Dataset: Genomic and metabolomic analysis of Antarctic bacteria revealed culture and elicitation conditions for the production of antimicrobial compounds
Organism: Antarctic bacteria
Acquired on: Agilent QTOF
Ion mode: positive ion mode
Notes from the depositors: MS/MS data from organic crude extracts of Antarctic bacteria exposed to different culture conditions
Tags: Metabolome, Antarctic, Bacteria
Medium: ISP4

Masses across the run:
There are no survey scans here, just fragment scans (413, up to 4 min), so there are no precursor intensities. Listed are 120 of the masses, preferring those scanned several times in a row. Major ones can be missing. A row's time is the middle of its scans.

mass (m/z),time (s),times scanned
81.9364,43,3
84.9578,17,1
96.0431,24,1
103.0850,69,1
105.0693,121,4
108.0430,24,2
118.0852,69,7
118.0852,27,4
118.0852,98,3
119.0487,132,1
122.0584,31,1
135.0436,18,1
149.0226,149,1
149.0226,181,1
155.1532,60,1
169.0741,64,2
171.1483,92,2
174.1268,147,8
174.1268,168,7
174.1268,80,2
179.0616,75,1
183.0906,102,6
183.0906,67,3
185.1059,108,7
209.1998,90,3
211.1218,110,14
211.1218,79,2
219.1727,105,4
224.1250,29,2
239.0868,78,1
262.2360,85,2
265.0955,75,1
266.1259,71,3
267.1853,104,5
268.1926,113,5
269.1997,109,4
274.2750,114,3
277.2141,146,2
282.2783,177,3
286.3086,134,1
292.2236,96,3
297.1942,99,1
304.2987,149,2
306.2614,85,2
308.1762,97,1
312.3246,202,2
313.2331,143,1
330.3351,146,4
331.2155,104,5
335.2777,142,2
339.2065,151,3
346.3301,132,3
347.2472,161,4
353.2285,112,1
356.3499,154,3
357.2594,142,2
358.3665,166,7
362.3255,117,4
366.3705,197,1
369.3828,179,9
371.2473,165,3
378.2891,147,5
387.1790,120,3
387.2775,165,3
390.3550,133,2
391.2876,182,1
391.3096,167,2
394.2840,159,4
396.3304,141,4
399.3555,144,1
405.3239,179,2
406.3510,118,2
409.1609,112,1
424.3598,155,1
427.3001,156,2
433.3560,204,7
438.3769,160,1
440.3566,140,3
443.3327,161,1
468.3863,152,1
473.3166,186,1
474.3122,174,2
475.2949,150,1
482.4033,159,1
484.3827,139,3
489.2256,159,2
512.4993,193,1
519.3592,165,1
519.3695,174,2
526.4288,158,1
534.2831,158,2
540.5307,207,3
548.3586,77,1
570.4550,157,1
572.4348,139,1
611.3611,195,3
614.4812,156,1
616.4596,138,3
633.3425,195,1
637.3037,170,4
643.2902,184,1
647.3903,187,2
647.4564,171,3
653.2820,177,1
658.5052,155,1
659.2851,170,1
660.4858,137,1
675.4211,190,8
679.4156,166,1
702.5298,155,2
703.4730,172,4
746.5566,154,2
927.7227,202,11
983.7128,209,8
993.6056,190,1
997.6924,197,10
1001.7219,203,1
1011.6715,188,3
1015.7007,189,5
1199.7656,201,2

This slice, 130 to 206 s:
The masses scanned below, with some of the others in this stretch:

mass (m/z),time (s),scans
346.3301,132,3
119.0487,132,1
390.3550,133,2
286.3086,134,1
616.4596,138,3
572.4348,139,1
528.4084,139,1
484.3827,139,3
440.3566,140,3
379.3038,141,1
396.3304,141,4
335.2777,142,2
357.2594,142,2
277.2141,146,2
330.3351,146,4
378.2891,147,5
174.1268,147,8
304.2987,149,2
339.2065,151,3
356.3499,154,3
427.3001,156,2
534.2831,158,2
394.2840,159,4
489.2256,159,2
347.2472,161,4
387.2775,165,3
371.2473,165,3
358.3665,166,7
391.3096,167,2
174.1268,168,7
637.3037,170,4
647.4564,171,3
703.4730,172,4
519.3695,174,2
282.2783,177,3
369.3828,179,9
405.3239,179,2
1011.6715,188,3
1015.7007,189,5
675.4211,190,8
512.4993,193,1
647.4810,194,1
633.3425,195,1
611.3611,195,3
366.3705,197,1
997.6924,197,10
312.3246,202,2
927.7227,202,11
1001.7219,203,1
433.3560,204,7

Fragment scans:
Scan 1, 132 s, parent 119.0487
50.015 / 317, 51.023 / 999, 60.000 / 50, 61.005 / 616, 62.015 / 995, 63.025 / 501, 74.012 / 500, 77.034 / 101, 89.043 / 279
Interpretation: Ion C8H7O+, likely [M+H]+ of C8H6O; structure open. A better scan would help confirm this.
Annotated peaks:
- 51.023 C4H3+

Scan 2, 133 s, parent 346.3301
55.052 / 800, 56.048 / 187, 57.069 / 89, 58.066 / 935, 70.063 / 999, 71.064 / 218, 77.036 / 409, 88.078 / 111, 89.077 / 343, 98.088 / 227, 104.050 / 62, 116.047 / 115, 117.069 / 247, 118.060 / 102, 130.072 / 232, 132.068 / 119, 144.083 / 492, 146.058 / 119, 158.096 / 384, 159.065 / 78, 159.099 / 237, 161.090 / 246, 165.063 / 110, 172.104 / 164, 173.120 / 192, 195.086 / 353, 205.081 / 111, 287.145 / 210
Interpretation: Ion formula C20H44NO3+; adduct and structure open. A better scan would help confirm this. Some main peaks are unassigned, so the spectrum may be mixed.

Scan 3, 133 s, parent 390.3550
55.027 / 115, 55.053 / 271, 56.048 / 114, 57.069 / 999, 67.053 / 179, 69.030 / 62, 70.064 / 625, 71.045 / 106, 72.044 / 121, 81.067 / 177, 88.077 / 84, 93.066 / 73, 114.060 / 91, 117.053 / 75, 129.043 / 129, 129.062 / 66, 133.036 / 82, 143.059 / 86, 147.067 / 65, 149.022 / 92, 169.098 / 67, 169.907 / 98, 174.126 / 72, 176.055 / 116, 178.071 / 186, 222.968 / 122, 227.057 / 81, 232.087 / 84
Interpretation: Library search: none. Candidate ion formulas, none certain: C22H48NO4+ 0.38. Small ions: 117.053 C5H9O3+, 88.077 C4H10NO+, 72.044 C3H6NO+, 70.064 C4H8N+, 57.069 C4H9+, 56.048 C3H6N+, 55.053 C4H7+, 55.027 C2H3N2+.

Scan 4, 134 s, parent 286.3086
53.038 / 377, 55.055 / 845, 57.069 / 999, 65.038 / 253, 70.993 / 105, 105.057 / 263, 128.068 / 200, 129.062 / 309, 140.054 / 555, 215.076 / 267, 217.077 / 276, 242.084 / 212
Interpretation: Best ion formula, uncertain: C18H40NO+. A better scan would help confirm this.

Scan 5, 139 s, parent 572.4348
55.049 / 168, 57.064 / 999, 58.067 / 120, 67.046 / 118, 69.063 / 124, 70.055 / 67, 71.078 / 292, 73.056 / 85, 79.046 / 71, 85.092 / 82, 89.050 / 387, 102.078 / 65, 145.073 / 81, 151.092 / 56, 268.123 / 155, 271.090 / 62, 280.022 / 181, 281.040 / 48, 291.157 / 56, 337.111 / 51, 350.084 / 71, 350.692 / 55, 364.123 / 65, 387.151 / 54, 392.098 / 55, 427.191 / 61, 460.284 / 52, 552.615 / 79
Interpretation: Ion formula C28H62NO10+; adduct and structure open. A better scan would help confirm this. Some main peaks are unassigned, so the spectrum may be mixed.

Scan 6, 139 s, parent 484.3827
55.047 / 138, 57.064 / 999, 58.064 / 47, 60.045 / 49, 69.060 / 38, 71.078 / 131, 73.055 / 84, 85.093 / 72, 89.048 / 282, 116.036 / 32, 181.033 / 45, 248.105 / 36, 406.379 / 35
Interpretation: Best ion formula, uncertain: C24H54NO8+. A better scan would help confirm this. Some main peaks are unassigned, so the spectrum may be mixed.

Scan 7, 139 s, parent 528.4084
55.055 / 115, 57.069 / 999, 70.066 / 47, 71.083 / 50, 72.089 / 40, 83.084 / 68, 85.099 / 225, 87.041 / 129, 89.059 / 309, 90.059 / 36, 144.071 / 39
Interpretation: Tentatively CCCCCCCCCCOCCOCCOCCOCCOCCOCCOCCOCCO or a related isomer (C26H54O9, [M+NH4]+).
Annotated peaks:
- 55.055 C4H7+
- 57.069 C4H9+
- 83.084 C6H11+
- 89.059 C4H9O2+

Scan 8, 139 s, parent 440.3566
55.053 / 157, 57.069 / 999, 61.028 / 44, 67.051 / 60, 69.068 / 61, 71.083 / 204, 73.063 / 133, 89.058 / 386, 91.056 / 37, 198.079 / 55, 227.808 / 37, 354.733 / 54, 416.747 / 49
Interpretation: Ion C22H50NO7+, likely [M+NH4]+ of C22H46O7; structure open.
Annotated peaks:
- 55.053 C4H7+
- 57.069 C4H9+
- 61.028 C2H5O2+
- 69.068 C5H9+
- 89.058 C4H9O2+
Structure candidates for C22H46O7 [M+NH4]+, most likely first:
- CCCCCCCCCCOCCOCCOCCOCCOCCOCCO 0.50
- none of these 0.50

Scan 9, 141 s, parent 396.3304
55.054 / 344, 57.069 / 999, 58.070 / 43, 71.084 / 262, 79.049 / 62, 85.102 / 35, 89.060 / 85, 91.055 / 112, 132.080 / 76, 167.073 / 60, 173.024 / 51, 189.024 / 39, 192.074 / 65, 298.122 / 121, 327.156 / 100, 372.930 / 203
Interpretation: Best ion formula, uncertain: C20H46NO6+.
Annotated peaks:
- 55.054 C4H7+
- 57.069 C4H9+
- 89.060 C4H9O2+
- 91.055 C7H7+
Structure candidates for C20H42O6 [M+NH4]+, most likely first:
- 2-[2-[2-[2-(2-decoxyethoxy)ethoxy]ethoxy]ethoxy]ethanol, CCCCCCCCCCOCCOCCOCCOCCOCCO 0.16
- CCCCC(CC)CCCOCCOCCOCCOCCOCCO 0.06
- CCCCCCC(C)CCOCCOCCOCCOCCOCCO 0.04
- none of these 0.74

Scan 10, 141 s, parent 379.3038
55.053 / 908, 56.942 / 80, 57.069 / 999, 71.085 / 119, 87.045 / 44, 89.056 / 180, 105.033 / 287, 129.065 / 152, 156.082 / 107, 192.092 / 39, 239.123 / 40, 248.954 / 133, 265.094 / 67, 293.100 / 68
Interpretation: Ion C20H43O6+, likely [M+H]+ of C20H42O6; structure open.
Annotated peaks:
- 55.053 C4H7+
- 57.069 C4H9+
- 71.085 C5H11+
- 87.045 C4H7O2+
- 105.033 C7H5O+
Structure candidates for C20H42O6 [M+H]+, most likely first:
- 2-[2-[2-[2-(2-decoxyethoxy)ethoxy]ethoxy]ethoxy]ethanol, CCCCCCCCCCOCCOCCOCCOCCOCCO 0.46
- CCCCCCC(C)CCOCCOCCOCCOCCOCCO 0.05
- CCCCC(CC)COCCOCCOCCOCCOCCOCC (in silico) 0.03
- none of these 0.46

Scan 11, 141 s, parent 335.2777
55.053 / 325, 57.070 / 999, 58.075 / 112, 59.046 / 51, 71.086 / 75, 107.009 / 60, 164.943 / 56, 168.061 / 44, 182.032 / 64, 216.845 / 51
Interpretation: Ion C18H39O5+, likely [M+H]+ of C18H38O5; structure open. A better scan would help confirm this.
Annotated peaks:
- 55.053 C4H7+
- 57.070 C4H9+
- 71.086 C5H11+
Structure candidates for C18H38O5 [M+H]+, most likely first:
- 2-[2-[2-(2-decoxyethoxy)ethoxy]ethoxy]ethanol, CCCCCCCCCCOCCOCCOCCOCCO 0.42
- 2-[2-[2-[2-(3-methylnonoxy)ethoxy]ethoxy]ethoxy]ethanol, CCCCCCC(C)CCOCCOCCOCCOCCO 0.05
- none of these 0.53

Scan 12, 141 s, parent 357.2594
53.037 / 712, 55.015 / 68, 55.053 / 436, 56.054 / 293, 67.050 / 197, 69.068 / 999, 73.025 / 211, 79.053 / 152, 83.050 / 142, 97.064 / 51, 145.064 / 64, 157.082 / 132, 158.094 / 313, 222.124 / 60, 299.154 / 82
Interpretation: Comes out with scan 11, and the two masses fit one molecule, C18H38O5, as [M+H]+ there and [M+Na]+ here. Going by this scan only: Ion formula C20H37O5+; adduct and structure open. A better scan would help confirm this. Some main peaks are unassigned, so the spectrum may be mixed.

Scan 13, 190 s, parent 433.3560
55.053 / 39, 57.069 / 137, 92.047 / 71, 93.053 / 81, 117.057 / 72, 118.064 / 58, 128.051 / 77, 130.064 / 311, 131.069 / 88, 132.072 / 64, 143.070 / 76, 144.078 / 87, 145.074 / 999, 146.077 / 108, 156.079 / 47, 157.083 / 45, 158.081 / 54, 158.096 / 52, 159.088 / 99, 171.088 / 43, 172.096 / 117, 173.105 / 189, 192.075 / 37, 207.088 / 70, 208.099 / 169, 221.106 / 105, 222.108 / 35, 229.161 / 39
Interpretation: Best ion formula, uncertain: C30H45N2+.
Annotated peaks:
- 57.069 C4H9+
- 118.064 C8H8N+
- 128.051 C9H6N+
- 130.064 C9H8N+
- 145.074 C9H9N2+
- 156.079 C11H10N+
- 158.096 C11H12N+
- 173.105 C11H13N2+
- 221.106 C15H13N2+

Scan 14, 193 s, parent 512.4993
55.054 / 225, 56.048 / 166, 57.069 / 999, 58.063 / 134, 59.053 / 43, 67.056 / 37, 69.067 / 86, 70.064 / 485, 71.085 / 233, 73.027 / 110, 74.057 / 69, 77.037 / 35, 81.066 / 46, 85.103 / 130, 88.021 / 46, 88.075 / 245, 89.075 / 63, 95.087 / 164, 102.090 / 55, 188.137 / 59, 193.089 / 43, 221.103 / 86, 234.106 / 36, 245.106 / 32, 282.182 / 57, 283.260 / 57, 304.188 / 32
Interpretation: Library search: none. Candidate ion formulas, none certain: C32H66NO3+ 0.64. Assuming C32H66NO3+: peaks explained: 283.260 C18H35O2+, 102.090 C5H12NO+, 88.075 C4H10NO+, 73.027 C3H5O2+, 71.085 C5H11+, 70.064 C4H8N+, 57.069 C4H9+, 56.048 C3H6N+, 55.054 C4H7+.

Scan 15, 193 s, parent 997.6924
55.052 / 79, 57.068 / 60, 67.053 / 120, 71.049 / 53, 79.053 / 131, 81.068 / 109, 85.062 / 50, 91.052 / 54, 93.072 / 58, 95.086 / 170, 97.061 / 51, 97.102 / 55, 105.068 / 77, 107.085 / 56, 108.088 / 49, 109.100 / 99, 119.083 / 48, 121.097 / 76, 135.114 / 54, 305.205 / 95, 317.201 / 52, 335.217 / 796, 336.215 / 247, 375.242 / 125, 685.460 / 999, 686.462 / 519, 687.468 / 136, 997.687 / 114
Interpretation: Best ion formula, uncertain: C57H98NaO12+.
Annotated peaks:
- 71.049 C4H7O+
- 95.086 C7H11+
- 97.061 C4H10NaO+
- 97.102 C7H13+
- 107.085 C8H11+
- 109.100 C8H13+
- 305.205 C17H30NaO3+
- 335.217 C18H32NaO4+
- 997.687 precursor

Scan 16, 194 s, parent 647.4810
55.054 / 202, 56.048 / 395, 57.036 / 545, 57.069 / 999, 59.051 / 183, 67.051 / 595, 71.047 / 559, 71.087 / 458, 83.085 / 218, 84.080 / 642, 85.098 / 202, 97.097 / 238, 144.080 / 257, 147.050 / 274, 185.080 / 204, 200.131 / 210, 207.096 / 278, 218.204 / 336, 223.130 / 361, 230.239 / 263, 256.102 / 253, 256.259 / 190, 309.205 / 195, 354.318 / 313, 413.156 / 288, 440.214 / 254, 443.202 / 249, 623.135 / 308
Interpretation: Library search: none. Formula: undetermined. Small ions: 84.080 C5H10N+, 83.085 C6H11+, 71.087 C5H11+, 57.069 C4H9+, 56.048 C3H6N+, 55.054 C4H7+.

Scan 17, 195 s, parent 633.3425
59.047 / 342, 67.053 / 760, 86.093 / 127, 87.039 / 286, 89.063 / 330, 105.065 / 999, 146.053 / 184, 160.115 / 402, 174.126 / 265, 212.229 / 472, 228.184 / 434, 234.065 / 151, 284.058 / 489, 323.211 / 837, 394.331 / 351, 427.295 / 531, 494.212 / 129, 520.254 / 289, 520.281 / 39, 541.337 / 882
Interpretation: Ion formula C40H51NaO3P+; adduct and structure open. Another ion of the same compound would help confirm this. Some main peaks are unassigned, so the spectrum may be mixed.

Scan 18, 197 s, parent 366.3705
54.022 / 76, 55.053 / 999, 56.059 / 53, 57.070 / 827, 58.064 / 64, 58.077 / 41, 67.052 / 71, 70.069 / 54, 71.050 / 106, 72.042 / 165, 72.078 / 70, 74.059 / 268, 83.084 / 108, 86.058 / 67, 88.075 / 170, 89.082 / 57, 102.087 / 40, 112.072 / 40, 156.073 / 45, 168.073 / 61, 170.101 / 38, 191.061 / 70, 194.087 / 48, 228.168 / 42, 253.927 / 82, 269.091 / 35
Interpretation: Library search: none. Candidate ion formulas, none certain: C24H48NO+ 0.76. The first would be C24H47NO as [M+H]+. Assuming C24H48NO+: fragments: 88.075 C4H10NO+, 83.084 C6H11+, 74.059 C3H8NO+, 71.050 C4H7O+, 58.064 C3H8N+, 57.070 C4H9+, 55.053 C4H7+.

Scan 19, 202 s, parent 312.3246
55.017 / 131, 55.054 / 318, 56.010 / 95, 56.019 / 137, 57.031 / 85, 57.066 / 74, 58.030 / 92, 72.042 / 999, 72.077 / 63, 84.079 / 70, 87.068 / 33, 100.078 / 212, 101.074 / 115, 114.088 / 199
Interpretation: Ion formula C20H42NO+; adduct and structure open. A better scan would help confirm this. Some main peaks are unassigned, so the spectrum may be mixed.

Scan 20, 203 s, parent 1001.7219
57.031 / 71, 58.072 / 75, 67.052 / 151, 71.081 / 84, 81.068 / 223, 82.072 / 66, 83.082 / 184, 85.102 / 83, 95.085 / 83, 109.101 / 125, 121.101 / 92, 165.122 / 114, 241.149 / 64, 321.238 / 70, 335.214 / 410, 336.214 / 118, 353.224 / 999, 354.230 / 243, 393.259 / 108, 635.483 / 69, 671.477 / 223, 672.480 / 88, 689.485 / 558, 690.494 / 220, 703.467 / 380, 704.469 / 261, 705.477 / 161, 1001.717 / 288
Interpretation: Best ion formula, uncertain: C57H102NaO12+.
Annotated peaks:
- 85.102 C6H13+
- 95.085 C7H11+
- 109.101 C8H13+
- 121.101 C9H13+
- 321.238 C18H34NaO3+
- 1001.717 precursor

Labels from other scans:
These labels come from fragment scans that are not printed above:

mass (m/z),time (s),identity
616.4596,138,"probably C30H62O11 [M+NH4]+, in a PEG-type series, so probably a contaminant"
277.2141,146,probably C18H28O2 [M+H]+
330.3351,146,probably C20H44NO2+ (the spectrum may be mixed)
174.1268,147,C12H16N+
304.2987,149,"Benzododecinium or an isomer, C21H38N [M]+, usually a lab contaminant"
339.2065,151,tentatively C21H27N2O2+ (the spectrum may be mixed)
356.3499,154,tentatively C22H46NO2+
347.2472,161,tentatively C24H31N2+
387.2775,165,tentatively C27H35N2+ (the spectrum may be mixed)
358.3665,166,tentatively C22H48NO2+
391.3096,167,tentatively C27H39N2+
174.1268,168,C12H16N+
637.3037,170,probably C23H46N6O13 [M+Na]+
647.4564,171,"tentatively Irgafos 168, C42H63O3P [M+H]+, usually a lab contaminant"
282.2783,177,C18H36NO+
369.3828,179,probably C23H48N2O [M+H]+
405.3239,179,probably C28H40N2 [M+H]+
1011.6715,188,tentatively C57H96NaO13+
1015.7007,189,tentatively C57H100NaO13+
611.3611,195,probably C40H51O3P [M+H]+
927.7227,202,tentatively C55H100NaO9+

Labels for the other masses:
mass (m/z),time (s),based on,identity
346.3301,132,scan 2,probably C20H44NO3+ (the spectrum may be mixed)
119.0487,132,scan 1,probably C8H6O [M+H]+
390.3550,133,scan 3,not assigned
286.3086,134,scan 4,tentatively C18H40NO+
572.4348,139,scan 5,"probably C28H62NO10+ (the spectrum may be mixed), in a PEG-type series, so probably a contaminant"
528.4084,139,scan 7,"tentatively CCCCCCCCCCOCCOCCOCCOCCOCCOCCOCCOCCO or an isomer, C26H54O9 [M+NH4]+, usually a lab contaminant"
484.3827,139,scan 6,"tentatively C24H54NO8+ (the spectrum may be mixed), in a PEG-type series, so probably a contaminant"
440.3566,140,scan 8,"probably C22H46O7 [M+NH4]+, in a PEG-type series, so probably a contaminant"
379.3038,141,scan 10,probably C20H42O6 [M+H]+
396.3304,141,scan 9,"tentatively C20H46NO6+, in a PEG-type series, so probably a contaminant"
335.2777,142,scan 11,probably C18H38O5 [M+H]+
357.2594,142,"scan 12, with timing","probably C20H37O5+ (the spectrum may be mixed), though it may just be [M+Na]+ of the molecule that gives 335.2777 (C18H38O5)"
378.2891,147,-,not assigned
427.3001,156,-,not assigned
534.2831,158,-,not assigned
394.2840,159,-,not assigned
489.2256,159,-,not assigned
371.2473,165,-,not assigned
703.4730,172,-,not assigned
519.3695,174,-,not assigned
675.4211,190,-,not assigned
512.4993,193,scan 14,not assigned
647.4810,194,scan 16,not assigned
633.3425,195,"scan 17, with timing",probably [M+Na]+ of the molecule that gives 611.3611 (C40H51O3P)
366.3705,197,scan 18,not assigned
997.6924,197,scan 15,tentatively C57H98NaO12+
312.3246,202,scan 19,probably C20H42NO+ (the spectrum may be mixed)
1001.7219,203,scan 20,tentatively C57H102NaO12+
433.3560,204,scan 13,tentatively C30H45N2+

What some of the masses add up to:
- At 195 s, 2 masses probably come from one molecule, C40H51O3P: 611.3611 [M+H]+ and 633.3425 [M+Na]+.